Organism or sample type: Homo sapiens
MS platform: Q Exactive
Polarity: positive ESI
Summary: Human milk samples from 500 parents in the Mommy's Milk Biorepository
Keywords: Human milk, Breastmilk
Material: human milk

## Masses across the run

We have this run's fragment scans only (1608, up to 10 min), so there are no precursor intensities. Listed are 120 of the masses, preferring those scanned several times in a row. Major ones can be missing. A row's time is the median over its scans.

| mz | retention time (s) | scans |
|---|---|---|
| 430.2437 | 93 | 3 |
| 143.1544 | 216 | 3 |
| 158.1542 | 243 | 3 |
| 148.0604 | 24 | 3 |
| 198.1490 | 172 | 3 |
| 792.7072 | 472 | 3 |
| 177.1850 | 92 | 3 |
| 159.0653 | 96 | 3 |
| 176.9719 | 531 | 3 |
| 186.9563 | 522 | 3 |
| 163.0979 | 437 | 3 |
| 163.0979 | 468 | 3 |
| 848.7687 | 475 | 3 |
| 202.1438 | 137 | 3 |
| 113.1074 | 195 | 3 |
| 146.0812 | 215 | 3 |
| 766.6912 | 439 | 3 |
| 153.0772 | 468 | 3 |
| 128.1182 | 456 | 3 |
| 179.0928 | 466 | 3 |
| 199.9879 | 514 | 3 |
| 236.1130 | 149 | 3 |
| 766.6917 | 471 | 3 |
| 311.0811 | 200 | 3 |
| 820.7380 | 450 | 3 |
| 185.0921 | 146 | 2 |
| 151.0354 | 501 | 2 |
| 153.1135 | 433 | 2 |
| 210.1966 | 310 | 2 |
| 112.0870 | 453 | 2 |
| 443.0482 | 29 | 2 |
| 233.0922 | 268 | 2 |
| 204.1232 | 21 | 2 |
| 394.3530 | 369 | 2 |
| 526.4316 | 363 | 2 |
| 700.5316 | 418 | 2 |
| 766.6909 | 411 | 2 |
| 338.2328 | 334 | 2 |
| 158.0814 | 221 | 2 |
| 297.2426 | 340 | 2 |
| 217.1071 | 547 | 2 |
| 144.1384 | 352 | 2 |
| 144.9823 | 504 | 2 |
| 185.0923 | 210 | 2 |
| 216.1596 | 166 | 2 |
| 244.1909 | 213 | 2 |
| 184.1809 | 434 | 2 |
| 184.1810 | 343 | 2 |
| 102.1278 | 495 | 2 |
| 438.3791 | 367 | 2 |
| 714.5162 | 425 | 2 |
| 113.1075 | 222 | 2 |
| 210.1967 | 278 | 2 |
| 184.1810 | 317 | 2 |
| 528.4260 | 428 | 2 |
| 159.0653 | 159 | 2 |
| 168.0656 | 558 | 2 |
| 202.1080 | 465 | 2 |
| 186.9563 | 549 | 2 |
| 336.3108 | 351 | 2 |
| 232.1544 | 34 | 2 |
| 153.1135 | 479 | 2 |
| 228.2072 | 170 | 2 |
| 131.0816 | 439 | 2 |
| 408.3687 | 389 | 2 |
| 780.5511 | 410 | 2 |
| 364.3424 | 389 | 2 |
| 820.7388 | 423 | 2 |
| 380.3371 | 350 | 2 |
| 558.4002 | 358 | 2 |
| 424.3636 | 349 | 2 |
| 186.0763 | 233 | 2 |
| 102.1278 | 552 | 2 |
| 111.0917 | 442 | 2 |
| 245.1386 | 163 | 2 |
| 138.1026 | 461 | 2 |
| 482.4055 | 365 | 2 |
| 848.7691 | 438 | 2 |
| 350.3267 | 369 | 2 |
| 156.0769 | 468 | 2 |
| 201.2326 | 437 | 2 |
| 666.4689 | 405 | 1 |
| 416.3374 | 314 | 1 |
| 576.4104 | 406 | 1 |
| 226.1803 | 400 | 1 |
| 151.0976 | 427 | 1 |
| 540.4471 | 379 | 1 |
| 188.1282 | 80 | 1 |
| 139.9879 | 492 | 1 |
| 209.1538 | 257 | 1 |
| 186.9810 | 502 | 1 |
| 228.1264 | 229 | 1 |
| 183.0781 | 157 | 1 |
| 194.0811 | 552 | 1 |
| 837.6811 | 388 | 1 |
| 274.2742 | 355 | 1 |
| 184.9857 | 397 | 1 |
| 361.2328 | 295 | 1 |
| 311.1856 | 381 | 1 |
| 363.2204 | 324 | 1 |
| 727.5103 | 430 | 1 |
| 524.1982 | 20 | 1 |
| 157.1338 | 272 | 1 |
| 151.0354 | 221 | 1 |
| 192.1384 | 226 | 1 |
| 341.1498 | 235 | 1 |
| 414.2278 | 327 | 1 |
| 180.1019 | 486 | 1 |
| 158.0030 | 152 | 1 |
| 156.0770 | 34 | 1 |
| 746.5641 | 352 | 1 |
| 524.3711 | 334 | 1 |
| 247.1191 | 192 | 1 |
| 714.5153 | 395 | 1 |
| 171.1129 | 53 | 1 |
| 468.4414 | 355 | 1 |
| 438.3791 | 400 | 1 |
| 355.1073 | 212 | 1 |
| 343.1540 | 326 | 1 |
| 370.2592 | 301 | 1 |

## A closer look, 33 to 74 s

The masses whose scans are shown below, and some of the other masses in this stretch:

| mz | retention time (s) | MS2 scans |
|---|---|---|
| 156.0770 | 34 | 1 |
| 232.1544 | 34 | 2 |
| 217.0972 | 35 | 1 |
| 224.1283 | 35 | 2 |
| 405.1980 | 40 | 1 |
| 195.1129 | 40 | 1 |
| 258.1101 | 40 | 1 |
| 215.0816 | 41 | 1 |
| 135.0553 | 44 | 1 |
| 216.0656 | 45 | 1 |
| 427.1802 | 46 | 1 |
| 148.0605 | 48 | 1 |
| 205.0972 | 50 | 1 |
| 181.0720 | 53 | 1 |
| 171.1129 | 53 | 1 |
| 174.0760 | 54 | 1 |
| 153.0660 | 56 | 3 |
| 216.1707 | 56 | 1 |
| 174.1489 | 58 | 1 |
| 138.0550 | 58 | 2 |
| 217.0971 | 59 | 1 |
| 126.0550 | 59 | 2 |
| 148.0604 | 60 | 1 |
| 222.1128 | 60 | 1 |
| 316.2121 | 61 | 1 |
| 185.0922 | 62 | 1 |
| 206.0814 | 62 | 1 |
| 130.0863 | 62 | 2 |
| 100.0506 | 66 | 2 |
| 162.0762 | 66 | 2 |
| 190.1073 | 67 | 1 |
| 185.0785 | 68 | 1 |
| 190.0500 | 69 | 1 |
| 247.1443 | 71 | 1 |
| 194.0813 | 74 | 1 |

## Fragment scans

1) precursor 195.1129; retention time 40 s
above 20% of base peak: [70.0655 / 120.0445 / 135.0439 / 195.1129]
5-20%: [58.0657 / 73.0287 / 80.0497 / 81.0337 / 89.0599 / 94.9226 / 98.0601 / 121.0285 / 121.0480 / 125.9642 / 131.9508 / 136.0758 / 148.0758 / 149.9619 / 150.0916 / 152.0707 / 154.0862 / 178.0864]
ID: The ion is C10H15N2O2+.
Peak assignments: 58.0657 C3H8N+ | 70.0655 C4H8N+ | 73.0287 C3H5O2+ | 80.0497 C5H6N+ | 81.0337 C5H5O+ | 98.0601 C5H8NO+ (C5H7NO lost) | 120.0445 C7H6NO+ (C3H9NO lost) | 121.0285 C7H5O2+ (C3H10N2 lost) | 135.0439 C8H7O2+ (C2H8N2 lost) | 136.0758 C8H10NO+ (C2H5NO lost) | 148.0758 C9H10NO+ (CH5NO lost) | 150.0916 C9H12NO+ (CH3NO lost) | 152.0707 C8H10NO2+ (C2H5N lost) | 154.0862 C8H12NO2+ (C2H3N lost) | 178.0864 C10H12NO2+ (NH3 lost) | 195.1129 C10H15N2O2+ (precursor)

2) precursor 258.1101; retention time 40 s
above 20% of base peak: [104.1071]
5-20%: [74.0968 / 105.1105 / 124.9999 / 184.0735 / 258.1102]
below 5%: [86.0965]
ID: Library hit: Glycero-3-phosphocholine; C8H21NO6P; [M]+; C[N+](C)(C)CCOP(=O)(O)OCC(O)CO.
Peak assignments: 86.0965 C5H12N+ | 104.1071 C5H14NO+ | 124.9999 C2H6O4P+ | 184.0735 C5H15NO4P+ (C3H6O2 lost) | 258.1102 C8H21NO6P+ (precursor)

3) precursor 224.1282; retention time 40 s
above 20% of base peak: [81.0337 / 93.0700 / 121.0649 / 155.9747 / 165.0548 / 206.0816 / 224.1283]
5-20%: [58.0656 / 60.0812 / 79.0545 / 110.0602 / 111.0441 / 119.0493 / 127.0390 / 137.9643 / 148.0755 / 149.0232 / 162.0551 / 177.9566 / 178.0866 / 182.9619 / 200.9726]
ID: The ion is C12H18NO3+.
Peak assignments: 58.0656 C3H8N+ | 60.0812 C3H10N+ | 79.0545 C6H7+ | 81.0337 C5H5O+ | 93.0700 C7H9+ | 110.0602 C6H8NO+ | 111.0441 C6H7O2+ | 119.0493 C8H7O+ | 121.0649 C8H9O+ | 127.0390 C6H7O3+ (C6H11N lost) | 148.0755 C9H10NO+ (C3H8O2 lost) | 162.0551 C9H8NO2+ | 165.0548 C9H9O3+ (C3H9N lost) | 178.0866 C10H12NO2+ (C2H6O lost) | 224.1283 C12H18NO3+ (precursor)

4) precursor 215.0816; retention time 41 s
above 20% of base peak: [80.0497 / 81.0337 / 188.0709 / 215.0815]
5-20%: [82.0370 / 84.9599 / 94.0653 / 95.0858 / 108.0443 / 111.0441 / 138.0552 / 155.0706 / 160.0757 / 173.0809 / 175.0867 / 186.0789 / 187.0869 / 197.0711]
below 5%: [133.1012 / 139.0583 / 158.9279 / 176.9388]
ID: The ion is C12H11N2O2+.
Peak assignments: 80.0497 C5H6N+ | 81.0337 C5H5O+ | 94.0653 C6H8N+ | 108.0443 C6H6NO+ | 111.0441 C6H7O2+ | 138.0552 C7H8NO2+ (C5H3N lost) | 160.0757 C10H10NO+ (C2HNO lost) | 187.0869 C11H11N2O+ (CO lost) | 188.0709 C11H10NO2+ (HCN lost) | 197.0711 C12H9N2O+ (H2O lost) | 215.0815 C12H11N2O2+ (precursor)

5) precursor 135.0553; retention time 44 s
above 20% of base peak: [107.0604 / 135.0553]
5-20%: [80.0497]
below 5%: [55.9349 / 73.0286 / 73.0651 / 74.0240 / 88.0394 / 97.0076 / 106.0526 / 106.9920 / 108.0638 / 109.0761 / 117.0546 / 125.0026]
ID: The ion is C7H7N2O+.
Peak assignments: 80.0497 C5H6N+ (C2HNO lost) | 107.0604 C6H7N2+ (CO lost) | 135.0553 C7H7N2O+ (precursor)

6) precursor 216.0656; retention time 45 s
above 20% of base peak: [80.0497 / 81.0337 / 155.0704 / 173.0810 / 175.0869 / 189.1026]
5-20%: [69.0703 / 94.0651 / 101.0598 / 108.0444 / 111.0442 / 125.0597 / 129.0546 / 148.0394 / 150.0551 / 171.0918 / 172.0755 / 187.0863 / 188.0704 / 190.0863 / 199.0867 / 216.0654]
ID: The ion is C12H10NO3+. Another ion of the same compound would help confirm this.
Peak assignments: 80.0497 C5H6N+ | 81.0337 C5H5O+ | 108.0444 C6H6NO+ | 111.0442 C6H7O2+ | 148.0394 C8H6NO2+ (C4H4O lost) | 150.0551 C8H8NO2+ (C4H2O lost) | 172.0755 C11H10NO+ (CO2 lost) | 188.0704 C11H10NO2+ (CO lost) | 216.0654 C12H10NO3+ (precursor)

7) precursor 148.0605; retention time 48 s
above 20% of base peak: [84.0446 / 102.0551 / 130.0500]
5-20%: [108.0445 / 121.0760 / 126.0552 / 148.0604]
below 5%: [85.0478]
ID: Putatively glutamic acid (C5H9NO4, [M+H]+): NC(CCC(=O)O)C(=O)O.
Peak assignments: 84.0446 C4H6NO+ (CH2O2 + H2O lost) | 102.0551 C4H8NO2+ (CH2O2 lost) | 130.0500 C5H8NO3+ (H2O lost) | 148.0604 C5H10NO4+ (precursor)

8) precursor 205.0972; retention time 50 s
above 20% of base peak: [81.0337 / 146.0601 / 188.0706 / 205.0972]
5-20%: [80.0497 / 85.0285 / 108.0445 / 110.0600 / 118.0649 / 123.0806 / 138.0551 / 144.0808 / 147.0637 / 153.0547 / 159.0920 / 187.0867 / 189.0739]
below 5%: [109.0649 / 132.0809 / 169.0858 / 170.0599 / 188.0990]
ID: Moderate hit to Tryptophan, NC(Cc1c[nH]c2ccccc12)C(=O)O; C11H12N2O2 as [M+H]+. The formula is firmer than the structure. Ambiguous: O=C(O)CNCc1c[nH]c2ccccc12 fits too.
Peak assignments: 118.0649 C8H8N+ (C3H5NO2 lost) | 132.0809 C9H10N+ (C2H3NO2 lost) | 144.0808 C10H10N+ (CH3NO2 lost) | 146.0601 C9H8NO+ (C2H5NO lost) | 159.0920 C10H11N2+ (CH2O2 lost) | 170.0599 C11H8NO+ (H2O + NH3 lost) | 188.0706 C11H10NO2+ (NH3 lost) | 205.0972 C11H13N2O2+ (precursor)

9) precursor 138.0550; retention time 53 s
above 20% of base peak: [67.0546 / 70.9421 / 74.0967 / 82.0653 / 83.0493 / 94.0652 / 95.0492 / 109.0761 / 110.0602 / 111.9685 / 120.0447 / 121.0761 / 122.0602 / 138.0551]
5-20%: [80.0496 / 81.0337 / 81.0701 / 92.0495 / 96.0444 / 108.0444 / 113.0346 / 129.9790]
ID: The ion is C7H8NO2+.
Peak assignments: 67.0546 C5H7+ (C2HNO2 lost) | 80.0496 C5H6N+ (C2H2O2 lost) | 81.0337 C5H5O+ (C2H3NO lost) | 82.0653 C5H8N+ (C2O2 lost) | 83.0493 C5H7O+ (C2HNO lost) | 92.0495 C6H6N+ (CH2O2 lost) | 94.0652 C6H8N+ (CO2 lost) | 95.0492 C6H7O+ (HNCO lost) | 96.0444 C5H6NO+ (C2H2O lost) | 108.0444 C6H6NO+ (CH2O lost) | 110.0602 C6H8NO+ (CO lost) | 120.0447 C7H6NO+ (H2O lost) | 138.0551 C7H8NO2+ (precursor)

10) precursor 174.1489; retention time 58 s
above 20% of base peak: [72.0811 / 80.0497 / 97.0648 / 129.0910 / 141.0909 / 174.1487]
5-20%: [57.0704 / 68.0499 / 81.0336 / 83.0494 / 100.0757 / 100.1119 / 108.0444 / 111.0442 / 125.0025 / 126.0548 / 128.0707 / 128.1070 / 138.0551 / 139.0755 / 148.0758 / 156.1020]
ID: Likely formula C9H19NO2 ([M+H]+, ion C9H20NO2+).
Peak assignments: 57.0704 C4H9+ | 68.0499 C4H6N+ | 72.0811 C4H10N+ | 80.0497 C5H6N+ | 81.0336 C5H5O+ | 83.0494 C5H7O+ | 97.0648 C6H9O+ | 100.0757 C5H10NO+ (C4H10O lost) | 100.1119 C6H14N+ (C3H6O2 lost) | 128.1070 C7H14NO+ (C2H6O lost) | 129.0910 C7H13O2+ (C2H7N lost) | 174.1487 C9H20NO2+ (precursor)

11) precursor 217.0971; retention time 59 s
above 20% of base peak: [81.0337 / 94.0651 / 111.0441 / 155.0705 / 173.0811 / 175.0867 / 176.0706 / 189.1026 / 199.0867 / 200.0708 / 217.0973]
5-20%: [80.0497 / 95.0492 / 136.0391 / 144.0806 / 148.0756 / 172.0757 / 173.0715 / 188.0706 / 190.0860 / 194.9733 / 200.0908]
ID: The ion is C12H13N2O2+.
Peak assignments: 80.0497 C5H6N+ | 81.0337 C5H5O+ | 94.0651 C6H8N+ | 95.0492 C6H7O+ | 111.0441 C6H7O2+ | 136.0391 C7H6NO2+ (C5H7N lost) | 144.0806 C10H10N+ (C2H3NO2 lost) | 148.0756 C9H10NO+ (C3H3NO lost) | 172.0757 C11H10NO+ (CH3NO lost) | 173.0715 C10H9N2O+ (C2H4O lost) | 175.0867 C10H11N2O+ (C2H2O lost) | 176.0706 C10H10NO2+ (C2H3N lost) | 188.0706 C11H10NO2+ (CH3N lost) | 189.1026 C11H13N2O+ (CO lost) | 190.0860 C11H12NO2+ (HCN lost) | 199.0867 C12H11N2O+ (H2O lost) | 200.0708 C12H10NO2+ (NH3 lost) | 217.0973 C12H13N2O2+ (precursor)

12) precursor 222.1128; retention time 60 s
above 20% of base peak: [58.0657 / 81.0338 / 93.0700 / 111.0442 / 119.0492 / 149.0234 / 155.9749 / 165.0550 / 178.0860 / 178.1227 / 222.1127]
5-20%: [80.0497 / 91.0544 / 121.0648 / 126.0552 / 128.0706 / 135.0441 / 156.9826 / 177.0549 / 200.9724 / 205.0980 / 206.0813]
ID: The ion is C12H16NO3+.
Peak assignments: 58.0657 C3H8N+ | 80.0497 C5H6N+ | 81.0338 C5H5O+ | 91.0544 C7H7+ | 93.0700 C7H9+ | 111.0442 C6H7O2+ | 119.0492 C8H7O+ | 121.0648 C8H9O+ | 126.0552 C6H8NO2+ (C6H8O lost) | 128.0706 C6H10NO2+ (C6H6O lost) | 135.0441 C8H7O2+ (C4H9NO lost) | 149.0234 C8H5O3+ (C4H11N lost) | 165.0550 C9H9O3+ (C3H7N lost) | 177.0549 C10H9O3+ (C2H7N lost) | 178.0860 C10H12NO2+ (C2H4O lost) | 178.1227 C11H16NO+ (CO2 lost) | 206.0813 C11H12NO3+ (CH4 lost) | 222.1127 C12H16NO3+ (precursor)

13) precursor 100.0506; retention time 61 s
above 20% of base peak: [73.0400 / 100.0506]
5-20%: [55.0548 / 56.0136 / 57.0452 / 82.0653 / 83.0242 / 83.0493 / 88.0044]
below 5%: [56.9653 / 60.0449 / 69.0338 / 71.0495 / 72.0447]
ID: Likely formula C3H5N3O ([M+H]+, ion C3H6N3O+).
Structure candidates for C3H5N3O [M+H]+, most likely first: cyanomethylurea, N#CCNC(N)=O, p=13% | 5-amino-1H-imidazol-4-ol, Nc1[nH]cnc1O, p=7% | N=C1OC(=N)C1N (in silico), p=6% | 4-amino-1,3-dihydroimidazol-2-one, Nc1c[nH]c(=O)[nH]1, p=5% | 2,5-dihydro-1H-1,3,5-triazin-6-one, O=C1NC=NCN1, p=5% | other, p=64%
Peak assignments: 56.0136 C2H2NO+ (CH4N2 lost) | 57.0452 C2H5N2+ (HNCO lost) | 73.0400 C2H5N2O+ (HCN lost) | 83.0242 C3H3N2O+ (NH3 lost) | 100.0506 C3H6N3O+ (precursor)

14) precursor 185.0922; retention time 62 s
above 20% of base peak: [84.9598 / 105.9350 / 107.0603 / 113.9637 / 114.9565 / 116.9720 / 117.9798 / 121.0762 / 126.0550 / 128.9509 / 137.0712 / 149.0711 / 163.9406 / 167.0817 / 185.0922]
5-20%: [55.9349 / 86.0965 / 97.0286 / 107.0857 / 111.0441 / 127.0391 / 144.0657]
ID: The ion is C8H13N2O3+.
Structure candidates for C8H12N2O3 [M+H]+, most likely first: 4-pyrazin-2-ylbutane-1,2,3-triol, OCC(O)C(O)Cc1cnccn1, p=22% | 3-[3-(hydroxymethyl)pyrazin-2-yl]propane-1,2-diol, OCc1nccnc1CC(O)CO, p=6% | other, p=72%
Peak assignments: 86.0965 C5H12N+ (C3HNO3 lost) | 97.0286 C5H5O2+ (C3H8N2O lost) | 107.0603 C6H7N2+ (C2H6O3 lost) | 111.0441 C6H7O2+ (C2H6N2O lost) | 121.0762 C7H9N2+ (CH2O2 + H2O lost) | 126.0550 C6H8NO2+ (C2H5NO lost) | 127.0391 C6H7O3+ (C2H6N2 lost) | 137.0712 C7H9N2O+ (CH4O2 lost) | 144.0657 C6H10NO3+ (C2H3N lost) | 149.0711 C8H9N2O+ (2 H2O lost) | 167.0817 C8H11N2O2+ (H2O lost) | 185.0922 C8H13N2O3+ (precursor)

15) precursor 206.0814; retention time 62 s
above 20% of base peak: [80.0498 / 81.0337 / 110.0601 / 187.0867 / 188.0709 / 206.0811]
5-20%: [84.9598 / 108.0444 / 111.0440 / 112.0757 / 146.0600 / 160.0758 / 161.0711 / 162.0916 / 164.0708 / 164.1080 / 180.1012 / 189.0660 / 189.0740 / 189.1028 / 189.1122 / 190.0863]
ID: The ion is C11H12NO3+.
Peak assignments: 80.0498 C5H6N+ | 81.0337 C5H5O+ | 108.0444 C6H6NO+ (C5H6O2 lost) | 110.0601 C6H8NO+ (C5H4O2 lost) | 111.0440 C6H7O2+ (C5H5NO lost) | 146.0600 C9H8NO+ (C2H4O2 lost) | 160.0758 C10H10NO+ (CH2O2 lost) | 162.0916 C10H12NO+ (CO2 lost) | 164.0708 C9H10NO2+ (C2H2O lost) | 188.0709 C11H10NO2+ (H2O lost) | 206.0811 C11H12NO3+ (precursor)

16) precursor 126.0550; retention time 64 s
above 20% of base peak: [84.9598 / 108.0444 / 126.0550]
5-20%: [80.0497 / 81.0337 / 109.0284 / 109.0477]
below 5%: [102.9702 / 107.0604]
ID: Likely formula C6H7NO2 ([M+H]+, ion C6H8NO2+). Likely class: Phenols.
Structure candidates for C6H7NO2 [M+H]+, most likely first: 4-aminobenzene-1,3-diol, Nc1ccc(O)cc1O, p=6% | 4-Aminocatechol, Nc1ccc(O)c(O)c1, p=6% | 3-aminobenzene-1,2-diol, Nc1cccc(O)c1O, p=6% | 2-aminobenzene-1,3-diol, Nc1c(O)cccc1O, p=5% | aminohydroquinone, Nc1cc(O)ccc1O, p=4% | other, p=73%
Peak assignments: 80.0497 C5H6N+ (CH2O2 lost) | 81.0337 C5H5O+ (CH3NO lost) | 108.0444 C6H6NO+ (H2O lost) | 109.0284 C6H5O2+ (NH3 lost) | 126.0550 C6H8NO2+ (precursor)

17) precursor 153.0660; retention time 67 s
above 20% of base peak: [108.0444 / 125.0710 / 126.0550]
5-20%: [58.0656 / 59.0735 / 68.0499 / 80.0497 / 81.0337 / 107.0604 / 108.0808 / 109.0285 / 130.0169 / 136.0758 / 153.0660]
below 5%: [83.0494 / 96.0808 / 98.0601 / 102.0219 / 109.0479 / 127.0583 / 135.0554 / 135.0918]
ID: Likely formula C7H8N2O2 ([M+H]+, ion C7H9N2O2+).
Peak assignments: 68.0499 C4H6N+ (C3H3NO2 lost) | 80.0497 C5H6N+ (C2H3NO2 lost) | 81.0337 C5H5O+ (C2H4N2O lost) | 98.0601 C5H8NO+ (C2HNO lost) | 107.0604 C6H7N2+ (CH2O2 lost) | 108.0444 C6H6NO+ (CH3NO lost) | 109.0285 C6H5O2+ (CH4N2 lost) | 125.0710 C6H9N2O+ (CO lost) | 126.0550 C6H8NO2+ (HCN lost) | 153.0660 C7H9N2O2+ (precursor)

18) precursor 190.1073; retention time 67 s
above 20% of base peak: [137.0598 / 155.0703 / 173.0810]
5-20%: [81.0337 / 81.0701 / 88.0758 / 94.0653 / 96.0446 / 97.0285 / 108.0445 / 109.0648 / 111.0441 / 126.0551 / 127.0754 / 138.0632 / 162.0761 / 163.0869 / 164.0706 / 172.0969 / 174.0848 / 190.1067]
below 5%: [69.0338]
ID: The ion is C8H16NO4+.
Peak assignments: 69.0338 C4H5O+ | 81.0337 C5H5O+ | 81.0701 C6H9+ | 97.0285 C5H5O2+ | 109.0648 C7H9O+ | 111.0441 C6H7O2+ | 127.0754 C7H11O2+ (CH5NO2 lost) | 137.0598 C8H9O2+ (2 H2O + NH3 lost) | 155.0703 C8H11O3+ (H2O + NH3 lost) | 162.0761 C6H12NO4+ (C2H4 lost) | 172.0969 C8H14NO3+ (H2O lost) | 173.0810 C8H13O4+ (NH3 lost) | 190.1067 C8H16NO4+ (precursor)

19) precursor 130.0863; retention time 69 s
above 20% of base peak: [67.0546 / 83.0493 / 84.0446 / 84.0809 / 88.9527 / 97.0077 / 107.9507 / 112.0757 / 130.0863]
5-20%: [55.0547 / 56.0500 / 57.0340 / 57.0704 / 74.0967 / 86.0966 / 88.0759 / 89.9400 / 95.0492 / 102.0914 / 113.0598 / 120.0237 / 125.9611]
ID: The ion is C6H12NO2+.
Structure candidates, most likely first: Afegostat, OCC1CNCC(O)C1O as [M+H-H2O]+, p=26% | Nipecotic acid, O=C(O)C1CCCNC1 as [M+H]+, p=16% | 2-aminocyclopentanecarboxylic acid, NC1CCCC1C(=O)O as [M+H]+, p=4% | other, p=54%
Peak assignments: 55.0547 C4H7+ (C2H5NO2 lost) | 56.0500 C3H6N+ (C3H6O2 lost) | 57.0340 C3H5O+ (C3H7NO lost) | 57.0704 C4H9+ (C2H3NO2 lost) | 67.0546 C5H7+ (CH5NO2 lost) | 74.0967 C4H12N+ (C2O2 lost) | 83.0493 C5H7O+ (CH5NO lost) | 84.0446 C4H6NO+ (C2H6O lost) | 84.0809 C5H10N+ (CH2O2 lost) | 86.0966 C5H12N+ (CO2 lost) | 88.0759 C4H10NO+ (C2H2O lost) | 95.0492 C6H7O+ (H2O + NH3 lost) | 102.0914 C5H12NO+ (CO lost) | 112.0757 C6H10NO+ (H2O lost) | 113.0598 C6H9O2+ (NH3 lost) | 130.0863 C6H12NO2+ (precursor)

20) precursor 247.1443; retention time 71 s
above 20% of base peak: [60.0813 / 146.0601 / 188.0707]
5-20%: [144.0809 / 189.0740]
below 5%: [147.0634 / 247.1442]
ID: Level 2: Hypaphorine | C14H18N2O2 | [M+H]+ | C[N+](C)(C)C(Cc1c[nH]c2ccccc12)C(=O)[O-]. Belongs to Organic acids and derivatives > Carboxylic acids and derivatives.
Peak assignments: 60.0813 C3H10N+ protonated trimethylamine | 144.0809 C10H10N+ | 146.0601 C9H8NO+ | 188.0707 C11H10NO2+ (C3H9N lost) | 247.1442 C14H19N2O2+ (precursor)

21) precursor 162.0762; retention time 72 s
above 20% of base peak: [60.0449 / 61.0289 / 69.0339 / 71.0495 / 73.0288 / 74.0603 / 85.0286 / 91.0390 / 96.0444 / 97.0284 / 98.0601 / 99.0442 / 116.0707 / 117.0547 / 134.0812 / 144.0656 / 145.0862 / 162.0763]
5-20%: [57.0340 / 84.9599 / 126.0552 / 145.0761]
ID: The ion is C6H12NO4+.
Peak assignments: 57.0340 C3H5O+ | 60.0449 C2H6NO+ | 61.0289 C2H5O2+ | 69.0339 C4H5O+ (C2H7NO3 lost) | 71.0495 C4H7O+ (C2H5NO3 lost) | 73.0288 C3H5O2+ (C3H7NO2 lost) | 74.0603 C3H8NO+ (C3H4O3 lost) | 85.0286 C4H5O2+ (C2H7NO2 lost) | 91.0390 C3H7O3+ (C3H5NO lost) | 96.0444 C5H6NO+ | 97.0284 C5H5O2+ | 98.0601 C5H8NO+ (CH2O2 + H2O lost) | 99.0442 C5H7O2+ (CH5NO2 lost) | 116.0707 C5H10NO2+ (CH2O2 lost) | 117.0547 C5H9O3+ (CH3NO lost) | 126.0552 C6H8NO2+ (2 H2O lost) | 134.0812 C5H12NO3+ (CO lost) | 144.0656 C6H10NO3+ (H2O lost) | 162.0763 C6H12NO4+ (precursor)

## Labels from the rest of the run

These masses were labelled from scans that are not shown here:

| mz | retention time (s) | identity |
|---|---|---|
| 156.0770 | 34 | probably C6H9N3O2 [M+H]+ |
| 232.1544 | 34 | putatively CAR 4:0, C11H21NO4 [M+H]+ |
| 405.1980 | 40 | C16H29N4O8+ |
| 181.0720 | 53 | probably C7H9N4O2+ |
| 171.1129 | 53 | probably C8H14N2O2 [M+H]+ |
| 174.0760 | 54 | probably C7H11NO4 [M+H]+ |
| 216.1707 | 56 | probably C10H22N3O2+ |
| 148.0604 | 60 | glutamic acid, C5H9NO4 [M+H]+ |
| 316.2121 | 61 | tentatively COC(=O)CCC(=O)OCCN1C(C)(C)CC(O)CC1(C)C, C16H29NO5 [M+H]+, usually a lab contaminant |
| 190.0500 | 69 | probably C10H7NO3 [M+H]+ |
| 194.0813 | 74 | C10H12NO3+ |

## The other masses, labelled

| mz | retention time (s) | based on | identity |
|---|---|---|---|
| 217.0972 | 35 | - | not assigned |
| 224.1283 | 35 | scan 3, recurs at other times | C12H18NO3+ (perhaps background, or a peak's tail) |
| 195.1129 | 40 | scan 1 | C10H15N2O2+ |
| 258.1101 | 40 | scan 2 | putatively Glycero-3-phosphocholine, C8H21NO6P [M]+ |
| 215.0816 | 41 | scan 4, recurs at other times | C12H11N2O2+ (perhaps background, or a peak's tail) |
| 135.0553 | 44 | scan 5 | C7H7N2O+ |
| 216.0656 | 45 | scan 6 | probably C12H10NO3+ |
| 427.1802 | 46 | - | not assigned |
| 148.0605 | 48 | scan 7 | putatively glutamic acid, C5H9NO4 [M+H]+ |
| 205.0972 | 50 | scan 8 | tentatively Tryptophan or an isomer, C11H12N2O2 [M+H]+ |
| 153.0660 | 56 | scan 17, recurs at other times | probably C7H8N2O2 [M+H]+ (perhaps background, or a peak's tail) |
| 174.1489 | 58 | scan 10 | probably C9H19NO2 [M+H]+ |
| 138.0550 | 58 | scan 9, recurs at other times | C7H8NO2+ (perhaps background, or a peak's tail) |
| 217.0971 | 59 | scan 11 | C12H13N2O2+ |
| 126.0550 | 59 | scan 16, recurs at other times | probably C6H7NO2 [M+H]+ (perhaps background, or a peak's tail) |
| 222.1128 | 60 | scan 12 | C12H16NO3+ |
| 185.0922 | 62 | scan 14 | C8H13N2O3+ |
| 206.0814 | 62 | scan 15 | C11H12NO3+ |
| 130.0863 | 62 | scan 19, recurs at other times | C6H12NO2+ (perhaps background, or a peak's tail) |
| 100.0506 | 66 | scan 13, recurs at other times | probably C3H5N3O [M+H]+ (perhaps background, or a peak's tail) |
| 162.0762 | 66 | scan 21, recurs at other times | C6H12NO4+ (perhaps background, or a peak's tail) |
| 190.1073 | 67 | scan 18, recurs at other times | C8H16NO4+ (perhaps background, or a peak's tail) |
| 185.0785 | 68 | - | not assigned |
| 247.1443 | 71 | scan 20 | putatively Hypaphorine, C14H18N2O2 [M+H]+ |